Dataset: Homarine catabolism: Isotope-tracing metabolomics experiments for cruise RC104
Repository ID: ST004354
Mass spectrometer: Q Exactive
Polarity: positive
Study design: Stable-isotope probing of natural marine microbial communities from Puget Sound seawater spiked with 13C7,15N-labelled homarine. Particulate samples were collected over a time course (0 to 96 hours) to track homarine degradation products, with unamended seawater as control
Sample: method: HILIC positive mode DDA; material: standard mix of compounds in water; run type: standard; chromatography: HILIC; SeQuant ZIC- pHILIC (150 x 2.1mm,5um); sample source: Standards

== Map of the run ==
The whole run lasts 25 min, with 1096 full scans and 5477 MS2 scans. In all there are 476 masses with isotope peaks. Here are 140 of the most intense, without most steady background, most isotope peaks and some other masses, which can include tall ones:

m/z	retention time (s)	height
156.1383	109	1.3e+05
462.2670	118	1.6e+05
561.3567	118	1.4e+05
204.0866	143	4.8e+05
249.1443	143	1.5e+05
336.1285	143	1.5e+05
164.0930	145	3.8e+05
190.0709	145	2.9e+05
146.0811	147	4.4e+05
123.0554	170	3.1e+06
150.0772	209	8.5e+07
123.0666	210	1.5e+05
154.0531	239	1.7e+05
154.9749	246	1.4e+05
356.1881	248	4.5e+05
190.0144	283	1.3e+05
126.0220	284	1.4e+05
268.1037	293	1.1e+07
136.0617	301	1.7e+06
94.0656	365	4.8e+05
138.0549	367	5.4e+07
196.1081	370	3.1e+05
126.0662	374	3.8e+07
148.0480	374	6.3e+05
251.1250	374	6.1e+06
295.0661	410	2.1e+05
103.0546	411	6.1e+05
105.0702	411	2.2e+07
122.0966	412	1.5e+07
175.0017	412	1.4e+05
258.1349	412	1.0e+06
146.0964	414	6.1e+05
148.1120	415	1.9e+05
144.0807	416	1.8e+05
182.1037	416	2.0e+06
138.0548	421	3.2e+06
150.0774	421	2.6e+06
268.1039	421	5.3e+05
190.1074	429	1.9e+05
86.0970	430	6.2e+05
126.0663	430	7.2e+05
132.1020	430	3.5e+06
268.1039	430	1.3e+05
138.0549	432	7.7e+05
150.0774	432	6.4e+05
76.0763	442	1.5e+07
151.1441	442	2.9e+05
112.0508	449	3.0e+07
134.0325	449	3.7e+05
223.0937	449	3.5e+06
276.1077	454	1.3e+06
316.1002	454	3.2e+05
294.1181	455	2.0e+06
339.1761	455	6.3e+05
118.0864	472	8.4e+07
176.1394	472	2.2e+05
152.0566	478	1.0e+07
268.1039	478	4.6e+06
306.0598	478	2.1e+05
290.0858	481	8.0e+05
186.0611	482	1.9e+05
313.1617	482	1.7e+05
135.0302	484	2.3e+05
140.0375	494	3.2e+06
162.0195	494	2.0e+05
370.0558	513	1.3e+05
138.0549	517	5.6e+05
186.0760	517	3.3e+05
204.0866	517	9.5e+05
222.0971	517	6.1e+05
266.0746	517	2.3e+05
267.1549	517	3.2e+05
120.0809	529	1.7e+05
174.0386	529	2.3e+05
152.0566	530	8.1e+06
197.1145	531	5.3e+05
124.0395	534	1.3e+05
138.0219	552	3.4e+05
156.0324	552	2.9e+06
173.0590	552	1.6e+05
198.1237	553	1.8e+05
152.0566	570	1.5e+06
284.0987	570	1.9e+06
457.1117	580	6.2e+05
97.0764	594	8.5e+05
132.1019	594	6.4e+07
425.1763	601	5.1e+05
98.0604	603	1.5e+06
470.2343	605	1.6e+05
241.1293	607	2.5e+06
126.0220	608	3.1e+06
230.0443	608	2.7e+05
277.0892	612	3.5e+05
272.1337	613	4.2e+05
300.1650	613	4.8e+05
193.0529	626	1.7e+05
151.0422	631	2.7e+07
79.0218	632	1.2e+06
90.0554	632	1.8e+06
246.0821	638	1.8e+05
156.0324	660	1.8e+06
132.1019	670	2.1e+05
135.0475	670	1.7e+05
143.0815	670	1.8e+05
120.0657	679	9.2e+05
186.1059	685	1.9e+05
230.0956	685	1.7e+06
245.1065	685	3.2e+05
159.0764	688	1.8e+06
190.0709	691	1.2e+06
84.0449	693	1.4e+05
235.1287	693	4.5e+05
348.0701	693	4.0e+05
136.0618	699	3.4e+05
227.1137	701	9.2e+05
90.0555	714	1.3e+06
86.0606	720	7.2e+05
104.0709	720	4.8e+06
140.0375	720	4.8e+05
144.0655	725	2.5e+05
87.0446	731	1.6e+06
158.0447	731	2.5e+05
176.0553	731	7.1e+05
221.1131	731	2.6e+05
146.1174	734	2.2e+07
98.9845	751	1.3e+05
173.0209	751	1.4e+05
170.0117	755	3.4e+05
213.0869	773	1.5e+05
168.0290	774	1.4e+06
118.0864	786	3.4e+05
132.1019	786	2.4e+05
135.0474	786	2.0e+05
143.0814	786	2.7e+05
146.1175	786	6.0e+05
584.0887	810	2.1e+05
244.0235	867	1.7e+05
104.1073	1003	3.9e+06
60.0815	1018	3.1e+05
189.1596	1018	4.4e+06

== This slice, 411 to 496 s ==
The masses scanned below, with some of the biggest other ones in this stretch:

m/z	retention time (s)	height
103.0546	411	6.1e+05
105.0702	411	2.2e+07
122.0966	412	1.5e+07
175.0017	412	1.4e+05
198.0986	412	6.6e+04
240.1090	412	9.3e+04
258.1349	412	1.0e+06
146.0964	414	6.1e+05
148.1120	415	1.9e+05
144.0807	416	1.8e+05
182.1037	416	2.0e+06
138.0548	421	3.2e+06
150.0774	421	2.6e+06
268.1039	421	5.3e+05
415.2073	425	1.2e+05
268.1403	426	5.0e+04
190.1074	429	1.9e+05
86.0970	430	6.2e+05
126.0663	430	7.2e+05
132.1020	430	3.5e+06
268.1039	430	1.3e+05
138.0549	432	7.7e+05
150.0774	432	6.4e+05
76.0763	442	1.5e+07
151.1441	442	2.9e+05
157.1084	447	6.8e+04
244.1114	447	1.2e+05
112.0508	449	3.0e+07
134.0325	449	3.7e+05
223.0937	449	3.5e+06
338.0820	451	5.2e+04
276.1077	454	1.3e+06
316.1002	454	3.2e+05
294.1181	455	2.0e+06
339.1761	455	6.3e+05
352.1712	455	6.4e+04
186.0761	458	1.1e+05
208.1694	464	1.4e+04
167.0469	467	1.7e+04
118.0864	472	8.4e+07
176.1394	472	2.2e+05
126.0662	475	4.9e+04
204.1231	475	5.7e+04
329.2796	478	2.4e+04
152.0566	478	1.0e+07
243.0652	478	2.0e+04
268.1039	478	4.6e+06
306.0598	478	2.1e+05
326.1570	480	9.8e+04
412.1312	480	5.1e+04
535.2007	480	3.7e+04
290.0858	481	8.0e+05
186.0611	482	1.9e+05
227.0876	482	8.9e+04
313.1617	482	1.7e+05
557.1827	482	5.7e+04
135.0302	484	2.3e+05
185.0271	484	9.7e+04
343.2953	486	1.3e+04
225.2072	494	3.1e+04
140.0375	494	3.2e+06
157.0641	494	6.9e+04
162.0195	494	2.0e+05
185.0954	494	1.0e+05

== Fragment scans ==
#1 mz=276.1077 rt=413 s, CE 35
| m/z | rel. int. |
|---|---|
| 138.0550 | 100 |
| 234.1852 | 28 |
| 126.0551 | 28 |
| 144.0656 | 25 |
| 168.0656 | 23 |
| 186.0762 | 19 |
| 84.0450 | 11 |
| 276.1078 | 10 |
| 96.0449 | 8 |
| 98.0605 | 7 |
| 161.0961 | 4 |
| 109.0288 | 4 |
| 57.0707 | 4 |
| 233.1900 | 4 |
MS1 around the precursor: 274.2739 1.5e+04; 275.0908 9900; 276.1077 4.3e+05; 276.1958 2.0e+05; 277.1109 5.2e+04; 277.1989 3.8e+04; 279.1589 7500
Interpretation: Ion formula C11H18NO7+; adduct and structure open. Confidence 1.00.
Peaks:
276.1078 = C11H18NO7+ (precursor)
186.0762 = C8H12NO4+ loss of C3H6O3
168.0656 = C8H10NO3+
144.0656 = C6H10NO3+
138.0550 = C7H8NO2+
126.0551 = C6H8NO2+
98.0605 = C5H8NO+
96.0449 = C5H6NO+
84.0450 = C4H6NO+

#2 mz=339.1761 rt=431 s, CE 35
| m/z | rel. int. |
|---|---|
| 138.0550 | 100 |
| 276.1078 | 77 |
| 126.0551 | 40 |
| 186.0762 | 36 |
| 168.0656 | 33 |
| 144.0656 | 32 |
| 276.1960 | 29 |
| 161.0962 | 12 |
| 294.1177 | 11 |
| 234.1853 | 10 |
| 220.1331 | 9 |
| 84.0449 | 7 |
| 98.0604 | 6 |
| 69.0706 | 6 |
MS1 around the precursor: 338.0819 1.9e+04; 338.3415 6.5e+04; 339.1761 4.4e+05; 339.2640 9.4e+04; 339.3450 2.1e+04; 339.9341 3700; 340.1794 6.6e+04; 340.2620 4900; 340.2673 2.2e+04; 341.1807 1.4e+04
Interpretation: Ion C13H27N2O8+, likely [M+NH4]+ of C13H23NO8; structure open. Confidence 0.91.
Peaks:
276.1078 = C11H18NO7+
186.0762 = C8H12NO4+
168.0656 = C8H10NO3+
161.0962 = C11H13O+
144.0656 = C6H10NO3+
138.0550 = C7H8NO2+
126.0551 = C6H8NO2+
98.0604 = C5H8NO+
84.0449 = C4H6NO+
69.0706 = C5H9+

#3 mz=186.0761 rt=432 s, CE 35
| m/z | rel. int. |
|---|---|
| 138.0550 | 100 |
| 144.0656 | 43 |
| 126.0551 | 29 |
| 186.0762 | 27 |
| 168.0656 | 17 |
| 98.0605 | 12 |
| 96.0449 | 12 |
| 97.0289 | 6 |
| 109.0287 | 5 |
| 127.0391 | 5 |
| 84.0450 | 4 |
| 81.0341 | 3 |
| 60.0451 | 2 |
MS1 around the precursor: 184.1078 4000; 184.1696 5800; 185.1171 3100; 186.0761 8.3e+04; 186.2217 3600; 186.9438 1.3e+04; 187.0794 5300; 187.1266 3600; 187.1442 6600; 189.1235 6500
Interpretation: Appears at about the same time as scan 2, which has this ion among its fragments, so it may be a piece broken off in the ion source. From this scan alone: Ion formula C8H12NO4+; adduct and structure open. Confidence 1.00. Class: Organooxygen compounds.
Peaks:
186.0762 = C8H12NO4+ (precursor)
168.0656 = C8H10NO3+ loss of H2O
144.0656 = C6H10NO3+ loss of C2H2O
138.0550 = C7H8NO2+ loss of CH4O2
127.0391 = C6H7O3+ loss of C2H5NO
126.0551 = C6H8NO2+ loss of C2H4O2
109.0287 = C6H5O2+ loss of C2H7NO2
98.0605 = C5H8NO+ loss of C3H4O3
97.0289 = C5H5O2+ loss of C3H7NO2
96.0449 = C5H6NO+ loss of C3H6O3
84.0450 = C4H6NO+

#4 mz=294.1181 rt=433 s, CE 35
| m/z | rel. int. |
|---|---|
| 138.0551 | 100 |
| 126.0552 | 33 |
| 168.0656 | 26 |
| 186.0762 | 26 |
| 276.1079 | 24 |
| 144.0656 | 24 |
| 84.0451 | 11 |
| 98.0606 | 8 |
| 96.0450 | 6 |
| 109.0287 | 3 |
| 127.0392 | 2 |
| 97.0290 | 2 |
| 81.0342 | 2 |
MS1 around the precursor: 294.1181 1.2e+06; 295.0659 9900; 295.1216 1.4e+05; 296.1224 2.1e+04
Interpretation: [M+H]+, C11H19NO8, CC(=O)NC1C(O)OC(CO)C(O)C1OC(C)C(=O)O, N-Acetylmuramic Acid [level 2] Regioisomers cannot be ruled out by MS2.
Peaks:
276.1079 = C11H18NO7+ loss of H2O
186.0762 = C8H12NO4+
168.0656 = C8H10NO3+
144.0656 = C6H10NO3+
138.0551 = C7H8NO2+
127.0392 = C6H7O3+
126.0552 = C6H8NO2+
109.0287 = C6H5O2+
98.0606 = C5H8NO+
97.0290 = C5H5O2+
96.0450 = C5H6NO+
84.0451 = C4H6NO+
81.0342 = C5H5O+

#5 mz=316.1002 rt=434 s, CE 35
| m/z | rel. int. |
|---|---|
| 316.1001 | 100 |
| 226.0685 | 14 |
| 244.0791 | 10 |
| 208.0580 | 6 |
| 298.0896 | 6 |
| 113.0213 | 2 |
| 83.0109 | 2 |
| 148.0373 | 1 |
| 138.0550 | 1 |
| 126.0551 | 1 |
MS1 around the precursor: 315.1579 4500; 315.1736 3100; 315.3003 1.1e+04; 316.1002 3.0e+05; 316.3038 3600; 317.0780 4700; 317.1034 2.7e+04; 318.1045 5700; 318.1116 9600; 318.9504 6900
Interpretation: Elutes with scan 4, and together they fit one molecule, C11H19NO8, as [M+H]+ there and [M+Na]+ here. [M+Na]+ of N-Acetylmuramic Acid (C11H19NO8); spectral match. CC(=O)NC1C(O)OC(CO)C(O)C1OC(C)C(=O)O.
Peaks:
316.1001 = C11H19NNaO8+ (precursor)
298.0896 = C11H17NNaO7+ loss of H2O
244.0791 = C8H15NNaO6+ loss of C3H4O2
226.0685 = C8H13NNaO5+ loss of C3H6O3
208.0580 = C8H11NNaO4+
148.0373 = C6H7NNaO2+
138.0550 = C7H8NO2+
126.0551 = C6H8NO2+
113.0213 = C3H6NaO3+
83.0109 = C2H4NaO2+

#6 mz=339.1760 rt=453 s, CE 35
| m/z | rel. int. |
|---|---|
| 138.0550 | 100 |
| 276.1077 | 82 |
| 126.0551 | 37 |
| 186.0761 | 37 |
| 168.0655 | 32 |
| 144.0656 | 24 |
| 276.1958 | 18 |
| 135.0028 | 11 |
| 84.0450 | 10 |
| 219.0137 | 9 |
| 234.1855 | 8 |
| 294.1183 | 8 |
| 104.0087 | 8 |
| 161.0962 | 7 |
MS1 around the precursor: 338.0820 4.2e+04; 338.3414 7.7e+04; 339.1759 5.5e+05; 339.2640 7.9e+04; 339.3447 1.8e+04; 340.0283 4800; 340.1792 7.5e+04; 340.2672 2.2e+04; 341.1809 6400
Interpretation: Ion C13H27N2O8+, likely [M+NH4]+ of C13H23NO8; structure open. Confidence 0.90.
Peaks:
294.1183 = C11H20NO8+ loss of C2H7N
276.1077 = C11H18NO7+
186.0761 = C8H12NO4+
168.0655 = C8H10NO3+
161.0962 = C11H13O+
144.0656 = C6H10NO3+
138.0550 = C7H8NO2+
126.0551 = C6H8NO2+
84.0450 = C4H6NO+

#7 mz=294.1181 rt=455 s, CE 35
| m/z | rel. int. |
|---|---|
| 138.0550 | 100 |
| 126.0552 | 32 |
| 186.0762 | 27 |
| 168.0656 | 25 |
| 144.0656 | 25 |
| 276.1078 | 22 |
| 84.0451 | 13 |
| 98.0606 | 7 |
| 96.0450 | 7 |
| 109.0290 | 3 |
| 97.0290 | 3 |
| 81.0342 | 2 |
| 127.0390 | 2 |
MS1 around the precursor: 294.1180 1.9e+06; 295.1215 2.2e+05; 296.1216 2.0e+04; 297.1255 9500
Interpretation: Neutral formula C11H19NO8 ([M+H]+); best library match N-Acetylmuramic Acid, SMILES CC(=O)NC1C(O)OC(CO)C(O)C1OC(C)C(=O)O.
Peaks:
276.1078 = C11H18NO7+ loss of H2O
186.0762 = C8H12NO4+
168.0656 = C8H10NO3+
144.0656 = C6H10NO3+
138.0550 = C7H8NO2+
127.0390 = C6H7O3+
126.0552 = C6H8NO2+
109.0290 = C6H5O2+
98.0606 = C5H8NO+
97.0290 = C5H5O2+
96.0450 = C5H6NO+
84.0451 = C4H6NO+
81.0342 = C5H5O+

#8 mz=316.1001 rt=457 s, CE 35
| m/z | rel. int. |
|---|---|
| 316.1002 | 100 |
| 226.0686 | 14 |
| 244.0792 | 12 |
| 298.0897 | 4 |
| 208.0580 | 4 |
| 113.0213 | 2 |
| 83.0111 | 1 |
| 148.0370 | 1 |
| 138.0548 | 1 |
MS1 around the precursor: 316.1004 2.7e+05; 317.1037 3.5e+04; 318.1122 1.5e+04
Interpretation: This mass peaks at the same time as that of scan 4, and together they fit one molecule, C11H19NO8, as [M+H]+ there and [M+Na]+ here. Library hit: N-Acetylmuramic Acid; C11H19NO8; [M+Na]+; CC(=O)NC1C(O)OC(CO)C(O)C1OC(C)C(=O)O. No standard was run, so an isomer is possible.
Peaks:
316.1002 = C11H19NNaO8+ (precursor)
298.0897 = C11H17NNaO7+ loss of H2O
244.0792 = C8H15NNaO6+ loss of C3H4O2
226.0686 = C8H13NNaO5+ loss of C3H6O3
208.0580 = C8H11NNaO4+
148.0370 = C6H7NNaO2+
138.0548 = C7H8NO2+
113.0213 = C3H6NaO3+
83.0111 = C2H4NaO2+

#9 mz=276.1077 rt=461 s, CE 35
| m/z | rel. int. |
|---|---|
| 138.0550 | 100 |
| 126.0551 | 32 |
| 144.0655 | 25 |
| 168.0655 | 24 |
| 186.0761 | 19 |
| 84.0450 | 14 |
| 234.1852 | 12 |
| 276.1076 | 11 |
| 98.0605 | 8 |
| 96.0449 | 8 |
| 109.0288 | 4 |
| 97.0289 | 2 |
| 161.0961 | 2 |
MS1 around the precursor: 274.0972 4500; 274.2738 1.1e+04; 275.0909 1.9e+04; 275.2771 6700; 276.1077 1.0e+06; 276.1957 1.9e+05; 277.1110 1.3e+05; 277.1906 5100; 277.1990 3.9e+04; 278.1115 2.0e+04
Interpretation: This mass peaks at the same time as that of scan 4, and the two masses fit one molecule, C11H19NO8, as [M+H]+ there and [M+H-H2O]+ here. [M+H-H2O]+ of C11H19NO8; best candidate, uncertain: N-Acetylmuramic Acid, CC(=O)NC1C(O)OC(CO)C(O)C1OC(C)C(=O)O. Confidence 0.51.
Peaks:
276.1076 = C11H18NO7+ (precursor)
186.0761 = C8H12NO4+ loss of C3H6O3
168.0655 = C8H10NO3+
144.0655 = C6H10NO3+
138.0550 = C7H8NO2+
126.0551 = C6H8NO2+
98.0605 = C5H8NO+
96.0449 = C5H6NO+
84.0450 = C4H6NO+
Structure candidates, most likely first:
0.51 N-Acetylmuramic Acid, CC(=O)NC1C(O)OC(CO)C(O)C1OC(C)C(=O)O as [M+H-H2O]+
0.13 CC(O)=NC1C2OCC(O2)C(O)C1OC(C)C(=O)O as [M+H]+
0.36 other

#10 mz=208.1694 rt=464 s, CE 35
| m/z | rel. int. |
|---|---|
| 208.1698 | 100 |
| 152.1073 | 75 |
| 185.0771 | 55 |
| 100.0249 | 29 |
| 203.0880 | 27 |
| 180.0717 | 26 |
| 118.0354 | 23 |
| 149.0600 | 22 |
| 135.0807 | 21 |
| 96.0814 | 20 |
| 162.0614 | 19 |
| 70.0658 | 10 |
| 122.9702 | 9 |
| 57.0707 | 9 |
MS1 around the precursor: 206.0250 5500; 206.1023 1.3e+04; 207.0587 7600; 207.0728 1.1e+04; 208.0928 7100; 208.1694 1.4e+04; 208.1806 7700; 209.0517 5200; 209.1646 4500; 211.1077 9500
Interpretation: Ion formula probably C13H22NO+. The spectrum may be mixed.

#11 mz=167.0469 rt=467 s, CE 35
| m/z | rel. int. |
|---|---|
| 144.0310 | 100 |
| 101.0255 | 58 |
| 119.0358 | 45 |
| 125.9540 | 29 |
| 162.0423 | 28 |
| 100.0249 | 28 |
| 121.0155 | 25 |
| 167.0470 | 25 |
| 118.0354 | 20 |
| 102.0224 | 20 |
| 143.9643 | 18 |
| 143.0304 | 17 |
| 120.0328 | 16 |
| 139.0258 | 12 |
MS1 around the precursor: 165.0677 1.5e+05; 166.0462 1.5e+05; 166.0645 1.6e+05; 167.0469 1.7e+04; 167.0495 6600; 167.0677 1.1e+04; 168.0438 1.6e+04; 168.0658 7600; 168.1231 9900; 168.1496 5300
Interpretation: No confident match or formula. The spectrum may be mixed.

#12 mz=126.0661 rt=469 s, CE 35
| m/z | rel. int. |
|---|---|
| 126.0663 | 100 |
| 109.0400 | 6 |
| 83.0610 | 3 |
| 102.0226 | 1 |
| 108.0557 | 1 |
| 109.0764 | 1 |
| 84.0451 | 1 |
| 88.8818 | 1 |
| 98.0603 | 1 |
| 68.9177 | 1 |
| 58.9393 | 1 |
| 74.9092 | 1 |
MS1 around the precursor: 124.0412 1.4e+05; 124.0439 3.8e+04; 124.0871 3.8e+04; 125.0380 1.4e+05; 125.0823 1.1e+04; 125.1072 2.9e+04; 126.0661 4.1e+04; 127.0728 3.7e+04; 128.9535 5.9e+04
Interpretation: Ion C5H8N3O+, likely [M+H]+ of C5H7N3O; structure open. Confidence 0.92.
Peaks:
126.0663 = C5H8N3O+ (precursor)
109.0400 = C5H5N2O+ loss of NH3
108.0557 = C5H6N3+ loss of H2O
84.0451 = C4H6NO+ loss of CH2N2
83.0610 = C4H7N2+ loss of HNCO
Structure candidates for C5H7N3O [M+H]+, most likely first:
0.48 5-methylcytosine, Cc1cnc(=O)[nH]c1N
0.04 1-Methylcytosine, Cn1ccc(N)nc1=O
0.48 other

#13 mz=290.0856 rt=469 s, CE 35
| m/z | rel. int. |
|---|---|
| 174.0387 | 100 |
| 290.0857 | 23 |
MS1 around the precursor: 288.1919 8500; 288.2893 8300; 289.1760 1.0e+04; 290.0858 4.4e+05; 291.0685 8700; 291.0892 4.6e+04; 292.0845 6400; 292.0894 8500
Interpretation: [M+Na]+ of C10H13N5O4, probably 2'-Deoxyguanosine, N=c1nc(O)c2ncn(C3CC(O)C(CO)O3)c2[nH]1. This ion alone may not settle the call. Confidence 0.76.
Peaks:
290.0857 = C10H13N5NaO4+ (precursor)
174.0387 = C5H5N5NaO+

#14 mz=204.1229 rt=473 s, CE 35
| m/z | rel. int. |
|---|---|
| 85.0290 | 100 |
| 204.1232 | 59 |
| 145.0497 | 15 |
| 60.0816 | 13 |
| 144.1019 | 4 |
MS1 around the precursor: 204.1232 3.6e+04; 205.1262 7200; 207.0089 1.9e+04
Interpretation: Ion formula C9H18NO4+; adduct and structure open. Confidence 1.00. Class: Carboxylic acids and derivatives.
Peaks:
204.1232 = C9H18NO4+ (precursor)
145.0497 = C6H9O4+ loss of C3H9N
144.1019 = C7H14NO2+ loss of C2H4O2
85.0290 = C4H5O2+
60.0816 = C3H10N+

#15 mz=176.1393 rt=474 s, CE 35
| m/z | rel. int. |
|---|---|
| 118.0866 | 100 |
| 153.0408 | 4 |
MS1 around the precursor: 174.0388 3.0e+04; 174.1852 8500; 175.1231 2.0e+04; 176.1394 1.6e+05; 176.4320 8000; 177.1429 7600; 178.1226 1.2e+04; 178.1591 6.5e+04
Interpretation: Ion formula C7H18N3O2+; adduct and structure open. Confidence 0.96.
Peaks:
118.0866 = C5H12NO2+ loss of C2H6N2

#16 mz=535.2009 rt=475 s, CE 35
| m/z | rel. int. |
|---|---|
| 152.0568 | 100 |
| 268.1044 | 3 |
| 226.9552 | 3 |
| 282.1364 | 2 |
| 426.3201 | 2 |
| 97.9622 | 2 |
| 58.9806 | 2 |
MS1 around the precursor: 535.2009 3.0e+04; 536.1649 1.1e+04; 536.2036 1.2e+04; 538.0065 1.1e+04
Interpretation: [2M+H]+ of C10H13N5O4, probably 2'-Deoxyguanosine, N=c1nc(O)c2ncn(C3CC(O)C(CO)O3)c2[nH]1. This ion alone may not settle the call. Confidence 0.76.
Peaks:
152.0568 = C5H6N5O+ (piece *n1cnc2c(O)nc(=N)[nH]c21)

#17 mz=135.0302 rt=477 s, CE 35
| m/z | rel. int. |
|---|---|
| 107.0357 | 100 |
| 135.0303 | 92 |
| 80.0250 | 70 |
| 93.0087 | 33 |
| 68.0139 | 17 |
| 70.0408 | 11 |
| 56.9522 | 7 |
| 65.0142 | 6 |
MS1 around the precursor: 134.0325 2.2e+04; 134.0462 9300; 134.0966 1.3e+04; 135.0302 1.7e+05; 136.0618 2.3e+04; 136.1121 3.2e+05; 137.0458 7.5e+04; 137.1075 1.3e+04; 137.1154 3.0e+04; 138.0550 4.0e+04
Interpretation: Ion C5H3N4O+, likely [M+H]+ of C5H2N4O; structure open. Confidence 0.84.
Peaks:
135.0303 = C5H3N4O+ (precursor)
107.0357 = C4H3N4+ loss of CO
93.0087 = C4HN2O+ loss of CH2N2
80.0250 = C3H2N3+ loss of C2HNO
68.0139 = C3H2NO+ loss of C2HN3
65.0142 = C3HN2+ loss of C2H2N2O
Structure candidates for C5H2N4O [M+H]+, most likely first:
0.18 6-oxopurine, O=C1N=CN=C2N=CN=C12
0.05 imidazo[4,5-b]pyrazin-5-one, O=C1C=NC2=NC=NC2=N1
0.05 imidazo[4,5-c]pyridazin-4-one, O=C1C=NN=C2N=CN=C12
0.04 pyrazolo[3,4-b]pyrazin-5-one, O=C1C=NC2=NN=CC2=N1
0.68 other

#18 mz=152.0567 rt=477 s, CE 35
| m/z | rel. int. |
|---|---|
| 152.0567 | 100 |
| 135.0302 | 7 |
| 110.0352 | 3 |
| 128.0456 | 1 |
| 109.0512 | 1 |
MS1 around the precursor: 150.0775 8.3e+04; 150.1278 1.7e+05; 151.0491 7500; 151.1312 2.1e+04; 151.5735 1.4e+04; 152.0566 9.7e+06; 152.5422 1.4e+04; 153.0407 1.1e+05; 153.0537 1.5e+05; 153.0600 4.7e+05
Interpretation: Elutes with scan 17, and the two masses fit one molecule, C5H2N4O, as [M+H]+ there and [M+NH4]+ here. That would make the ion C5H6N5O+.
Peaks:
152.0567 = C5H6N5O+ (precursor)
135.0302 = C5H3N4O+ loss of NH3
110.0352 = C4H4N3O+ loss of CH2N2
109.0512 = C4H5N4+ loss of HNCO

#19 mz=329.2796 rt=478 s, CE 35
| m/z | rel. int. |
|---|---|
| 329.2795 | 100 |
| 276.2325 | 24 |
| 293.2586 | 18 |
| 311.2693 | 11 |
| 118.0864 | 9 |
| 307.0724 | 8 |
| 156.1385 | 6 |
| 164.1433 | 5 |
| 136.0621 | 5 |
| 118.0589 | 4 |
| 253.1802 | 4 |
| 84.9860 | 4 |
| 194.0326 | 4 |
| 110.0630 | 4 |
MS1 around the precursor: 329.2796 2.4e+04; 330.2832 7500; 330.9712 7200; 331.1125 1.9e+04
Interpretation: Ion formula C18H37N2O3+; adduct and structure open. Confidence 0.99.
Peaks:
329.2795 = C18H37N2O3+ (precursor)
311.2693 = C18H35N2O2+ loss of H2O
293.2586 = C18H33N2O+ loss of 2 H2O
276.2325 = C18H30NO+ loss of 2 H2O + NH3
164.1433 = C11H18N+
156.1385 = C9H18NO+
118.0864 = C5H12NO2+

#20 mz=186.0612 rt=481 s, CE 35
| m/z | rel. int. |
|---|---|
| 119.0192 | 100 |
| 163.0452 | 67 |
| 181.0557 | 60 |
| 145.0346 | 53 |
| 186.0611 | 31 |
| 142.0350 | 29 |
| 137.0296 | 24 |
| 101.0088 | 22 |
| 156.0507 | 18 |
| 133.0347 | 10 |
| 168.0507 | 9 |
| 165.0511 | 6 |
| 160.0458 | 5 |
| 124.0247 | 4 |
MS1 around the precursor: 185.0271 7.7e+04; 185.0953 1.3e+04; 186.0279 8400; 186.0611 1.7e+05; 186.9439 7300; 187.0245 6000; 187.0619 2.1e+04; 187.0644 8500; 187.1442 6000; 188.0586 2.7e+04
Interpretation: Likely magnesium adduct ion: MgC6H12NO4+. Confidence 0.55.

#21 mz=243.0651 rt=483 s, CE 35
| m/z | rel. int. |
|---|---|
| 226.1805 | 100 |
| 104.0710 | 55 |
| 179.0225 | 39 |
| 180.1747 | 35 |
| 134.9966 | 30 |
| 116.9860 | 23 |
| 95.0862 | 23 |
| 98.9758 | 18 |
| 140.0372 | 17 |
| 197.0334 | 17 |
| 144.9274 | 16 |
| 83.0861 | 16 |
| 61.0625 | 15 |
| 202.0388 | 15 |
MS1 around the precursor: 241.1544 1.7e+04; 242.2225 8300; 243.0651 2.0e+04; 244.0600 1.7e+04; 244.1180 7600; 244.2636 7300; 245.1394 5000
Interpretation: Fragments with one fitting formula: 104.0710 C4H10NO2+, 83.0861 C6H11+.

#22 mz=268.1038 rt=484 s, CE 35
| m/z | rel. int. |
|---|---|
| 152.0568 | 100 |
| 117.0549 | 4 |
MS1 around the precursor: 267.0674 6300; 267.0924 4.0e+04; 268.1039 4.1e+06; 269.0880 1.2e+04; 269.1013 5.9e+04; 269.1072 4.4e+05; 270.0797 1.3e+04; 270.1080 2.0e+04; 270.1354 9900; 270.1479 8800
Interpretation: This mass peaks at the same time as that of scan 13, and together they fit one molecule, C10H13N5O4, as [M+Na]+ there and [M+H]+ here. [M+H]+ of C10H13N5O4, probably 2'-Deoxyguanosine, N=c1nc(O)c2ncn(C3CC(O)C(CO)O3)c2[nH]1. Confidence 0.81.
Peaks:
152.0568 = C5H6N5O+ (piece *n1cnc2c(O)nc(=N)[nH]c21)
Structure candidates for C10H13N5O4 [M+H]+, most likely first:
0.81 2'-Deoxyguanosine, N=c1nc(O)c2ncn(C3CC(O)C(CO)O3)c2[nH]1
0.05 Nc1nc(=O)[nH]c2c1ncn2C1CC(O)C(CO)O1
0.14 other

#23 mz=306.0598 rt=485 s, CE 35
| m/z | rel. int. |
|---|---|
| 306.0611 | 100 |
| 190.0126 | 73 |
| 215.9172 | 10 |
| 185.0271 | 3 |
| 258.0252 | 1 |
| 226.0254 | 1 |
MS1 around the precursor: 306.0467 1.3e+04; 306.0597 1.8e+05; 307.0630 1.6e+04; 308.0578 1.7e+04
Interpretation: This mass peaks at the same time as that of scan 13, and the two masses fit one molecule, C10H13N5O4, as [M+Na]+ there and [M+K]+ here. [M+K]+ of C10H13N5O4, probably 2'-Deoxyguanosine, N=c1nc(O)c2ncn(C3CC(O)C(CO)O3)c2[nH]1. This ion alone may not settle the call. Confidence 0.76.
Peaks:
306.0611 = C10H13KN5O4+ (precursor)
190.0126 = C5H5KN5O+

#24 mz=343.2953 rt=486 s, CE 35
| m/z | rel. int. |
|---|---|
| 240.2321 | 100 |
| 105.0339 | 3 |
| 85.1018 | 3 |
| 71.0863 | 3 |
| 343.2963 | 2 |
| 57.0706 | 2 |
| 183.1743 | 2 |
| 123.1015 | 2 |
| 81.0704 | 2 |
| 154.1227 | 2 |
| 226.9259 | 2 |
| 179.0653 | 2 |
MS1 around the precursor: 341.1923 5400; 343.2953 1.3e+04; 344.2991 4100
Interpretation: Ion formula C19H39N2O3+; adduct and structure open. Confidence 1.00.
Peaks:
343.2963 = C19H39N2O3+ (precursor)
240.2321 = C15H30NO+

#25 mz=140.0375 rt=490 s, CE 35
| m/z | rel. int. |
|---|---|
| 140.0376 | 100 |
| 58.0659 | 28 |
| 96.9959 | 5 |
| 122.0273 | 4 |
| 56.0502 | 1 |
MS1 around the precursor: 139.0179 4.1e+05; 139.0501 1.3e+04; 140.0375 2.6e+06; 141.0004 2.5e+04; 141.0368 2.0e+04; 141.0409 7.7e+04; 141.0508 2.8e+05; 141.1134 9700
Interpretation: Ion C3H10NO3S+, likely [M+H]+ of C3H9NO3S; structure open. Confidence 1.00. Class: Organic sulfonic acids and derivatives.
Peaks:
140.0376 = C3H10NO3S+ (precursor)
122.0273 = C3H8NO2S+ loss of H2O
96.9959 = CH5O3S+ loss of C2H5N
58.0659 = C3H8N+ loss of H2O3S
Structure candidates for C3H9NO3S [M+H]+, most likely first:
0.55 N-Methyltaurine, CNCCS(=O)(=O)O
0.45 other

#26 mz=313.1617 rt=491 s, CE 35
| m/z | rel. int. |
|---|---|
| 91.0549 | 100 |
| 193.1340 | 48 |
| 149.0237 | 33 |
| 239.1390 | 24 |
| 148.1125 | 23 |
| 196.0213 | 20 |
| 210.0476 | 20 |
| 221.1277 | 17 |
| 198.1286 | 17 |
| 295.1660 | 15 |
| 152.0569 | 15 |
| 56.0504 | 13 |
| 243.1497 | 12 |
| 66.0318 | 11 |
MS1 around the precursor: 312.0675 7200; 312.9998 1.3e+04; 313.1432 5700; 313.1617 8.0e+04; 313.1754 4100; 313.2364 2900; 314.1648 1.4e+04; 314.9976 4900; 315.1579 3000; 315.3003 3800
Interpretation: Fragments with one fitting formula: 91.0549 C7H7+. Possible markers: 91.0549 (benzyl or tropylium).

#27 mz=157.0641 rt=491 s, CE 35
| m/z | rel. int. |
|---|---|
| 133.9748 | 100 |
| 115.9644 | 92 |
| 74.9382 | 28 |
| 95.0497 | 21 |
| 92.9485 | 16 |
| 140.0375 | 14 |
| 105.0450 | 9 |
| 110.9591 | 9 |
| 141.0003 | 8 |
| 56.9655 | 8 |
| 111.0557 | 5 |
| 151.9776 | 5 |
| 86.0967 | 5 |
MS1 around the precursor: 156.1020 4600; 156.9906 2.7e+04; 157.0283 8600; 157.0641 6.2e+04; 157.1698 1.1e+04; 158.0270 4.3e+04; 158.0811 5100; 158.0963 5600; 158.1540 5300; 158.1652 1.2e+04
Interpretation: Elutes with scan 25, and the two masses fit one molecule, C3H9NO3S, as [M+H]+ there and [M+NH4]+ here. The ion is then C3H13N2O3S+.

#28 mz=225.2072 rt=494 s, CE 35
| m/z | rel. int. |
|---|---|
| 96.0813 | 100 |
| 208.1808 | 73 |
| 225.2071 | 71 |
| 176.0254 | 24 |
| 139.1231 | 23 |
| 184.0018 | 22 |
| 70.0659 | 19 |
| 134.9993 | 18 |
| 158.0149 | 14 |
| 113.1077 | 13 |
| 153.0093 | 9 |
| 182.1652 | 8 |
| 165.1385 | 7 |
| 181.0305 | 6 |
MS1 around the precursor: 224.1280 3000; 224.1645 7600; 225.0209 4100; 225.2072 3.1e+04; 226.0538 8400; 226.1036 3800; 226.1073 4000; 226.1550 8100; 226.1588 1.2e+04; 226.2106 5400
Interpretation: Ion C12H25N4+, likely [M+H]+ of C12H24N4; structure open. Confidence 0.89.
Peaks:
225.2071 = C12H25N4+ (precursor)
208.1808 = C12H22N3+ loss of NH3
182.1652 = C10H20N3+ loss of C2H5N
165.1385 = C10H17N2+ loss of C2H8N2
139.1231 = C8H15N2+ loss of C4H10N2
113.1077 = C6H13N2+
96.0813 = C6H10N+
70.0659 = C4H8N+
Structure candidates for C12H24N4 [M+H]+, most likely first:
0.24 CC1CC2NC(C)NC3NC(C)CC(N1)C23
0.15 5,12-dimethyl-1,4,8,11-tetrazacyclotetradeca-4,11-diene, CC1=NCCNCCC(C)=NCCNCC1
0.06 CC1CC2NC(C)CC3NC(C)CC(N1)N32
0.55 other

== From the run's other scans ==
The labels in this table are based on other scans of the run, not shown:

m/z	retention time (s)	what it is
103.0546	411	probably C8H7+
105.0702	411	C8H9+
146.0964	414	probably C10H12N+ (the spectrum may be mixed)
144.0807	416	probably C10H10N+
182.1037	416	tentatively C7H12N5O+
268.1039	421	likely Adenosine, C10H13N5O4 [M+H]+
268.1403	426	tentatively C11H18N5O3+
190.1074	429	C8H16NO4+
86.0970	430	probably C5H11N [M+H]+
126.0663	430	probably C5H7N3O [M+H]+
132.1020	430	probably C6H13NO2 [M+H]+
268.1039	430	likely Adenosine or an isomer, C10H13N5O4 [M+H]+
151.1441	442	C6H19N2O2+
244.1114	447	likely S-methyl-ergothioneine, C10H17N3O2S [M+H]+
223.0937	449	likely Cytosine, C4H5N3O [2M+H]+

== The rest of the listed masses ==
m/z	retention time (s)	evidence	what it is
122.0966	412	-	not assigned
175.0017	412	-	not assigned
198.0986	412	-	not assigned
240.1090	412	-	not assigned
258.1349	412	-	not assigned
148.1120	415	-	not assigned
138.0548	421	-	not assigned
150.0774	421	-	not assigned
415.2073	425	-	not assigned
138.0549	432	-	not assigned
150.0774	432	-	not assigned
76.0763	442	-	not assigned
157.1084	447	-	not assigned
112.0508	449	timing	probably [M+H]+ of the molecule that gives 223.0937 (likely Cytosine)
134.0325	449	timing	probably [M+Na]+ of the molecule that gives 223.0937 (likely Cytosine)
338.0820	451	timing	probably [M+2Na-H]+ of the molecule that gives 294.1181 (putatively N-Acetylmuramic Acid)
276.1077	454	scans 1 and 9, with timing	probably [M+H-H2O]+ of the molecule that gives 294.1181 (putatively N-Acetylmuramic Acid)
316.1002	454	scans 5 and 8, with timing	probably [M+Na]+ of the molecule that gives 294.1181 (putatively N-Acetylmuramic Acid)
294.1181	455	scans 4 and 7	putatively N-Acetylmuramic Acid, C11H19NO8 [M+H]+
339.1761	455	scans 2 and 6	probably C13H23NO8 [M+NH4]+
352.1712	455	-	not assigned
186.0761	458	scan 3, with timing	C8H12NO4+, probably an in-source fragment of the molecule that gives 294.1181 (putatively N-Acetylmuramic Acid)
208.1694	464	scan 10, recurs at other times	tentatively C13H22NO+ (the spectrum may be mixed) (perhaps background, or a peak's tail)
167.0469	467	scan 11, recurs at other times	not assigned (perhaps background, or a peak's tail)
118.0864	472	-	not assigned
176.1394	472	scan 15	C7H18N3O2+
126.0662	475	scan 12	probably C5H7N3O [M+H]+
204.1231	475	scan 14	C9H18NO4+
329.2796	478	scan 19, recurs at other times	C18H37N2O3+ (perhaps background, or a peak's tail)
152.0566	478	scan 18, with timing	probably [M+NH4]+ of the molecule that gives 135.0302 (C5H2N4O)
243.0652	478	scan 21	not assigned
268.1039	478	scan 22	likely 2'-Deoxyguanosine, C10H13N5O4 [M+H]+
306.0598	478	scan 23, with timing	probably [M+K]+ of the molecule that gives 268.1039 (likely 2'-Deoxyguanosine)
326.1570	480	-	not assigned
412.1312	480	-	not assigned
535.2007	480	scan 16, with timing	probably [2M+H]+ of the molecule that gives 268.1039 (likely 2'-Deoxyguanosine)
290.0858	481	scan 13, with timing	probably [M+Na]+ of the molecule that gives 268.1039 (likely 2'-Deoxyguanosine)
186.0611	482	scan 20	probably a magnesium adduct ion
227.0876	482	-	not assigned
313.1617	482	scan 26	not assigned
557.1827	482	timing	probably [2M+Na]+ of the molecule that gives 268.1039 (likely 2'-Deoxyguanosine)
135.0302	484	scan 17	probably C5H2N4O [M+H]+
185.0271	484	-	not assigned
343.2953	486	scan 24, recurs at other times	C19H39N2O3+ (perhaps background, or a peak's tail)
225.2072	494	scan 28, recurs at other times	probably C12H24N4 [M+H]+ (perhaps background, or a peak's tail)
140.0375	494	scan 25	probably C3H9NO3S [M+H]+
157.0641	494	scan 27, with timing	probably [M+NH4]+ of the molecule that gives 140.0375 (C3H9NO3S)
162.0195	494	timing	probably [M+Na]+ of the molecule that gives 140.0375 (C3H9NO3S)
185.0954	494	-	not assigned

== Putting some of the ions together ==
- At 449 s, 3 masses probably come from one molecule, likely Cytosine (C4H5N3O): 223.0937 [2M+H]+, 112.0508 [M+H]+ and 134.0325 [M+Na]+.
- At 455 s, 5 masses probably come from one molecule, putatively N-Acetylmuramic Acid (C11H19NO8): 294.1181 [M+H]+, 316.1002 [M+Na]+, 276.1077 [M+H-H2O]+, 338.0820 [M+2Na-H]+ and 186.0761 fragment.
- At 478 s, 5 masses probably come from one molecule, likely 2'-Deoxyguanosine (C10H13N5O4): 268.1039 [M+H]+, 290.0858 [M+Na]+, 306.0598 [M+K]+, 535.2007 [2M+H]+ and 557.1827 [2M+Na]+.
- At 484 s, 2 masses probably come from one molecule, C5H2N4O: 135.0302 [M+H]+ and 152.0566 [M+NH4]+.
- At 494 s, 3 masses probably come from one molecule, C3H9NO3S: 140.0375 [M+H]+, 162.0195 [M+Na]+ and 157.0641 [M+NH4]+.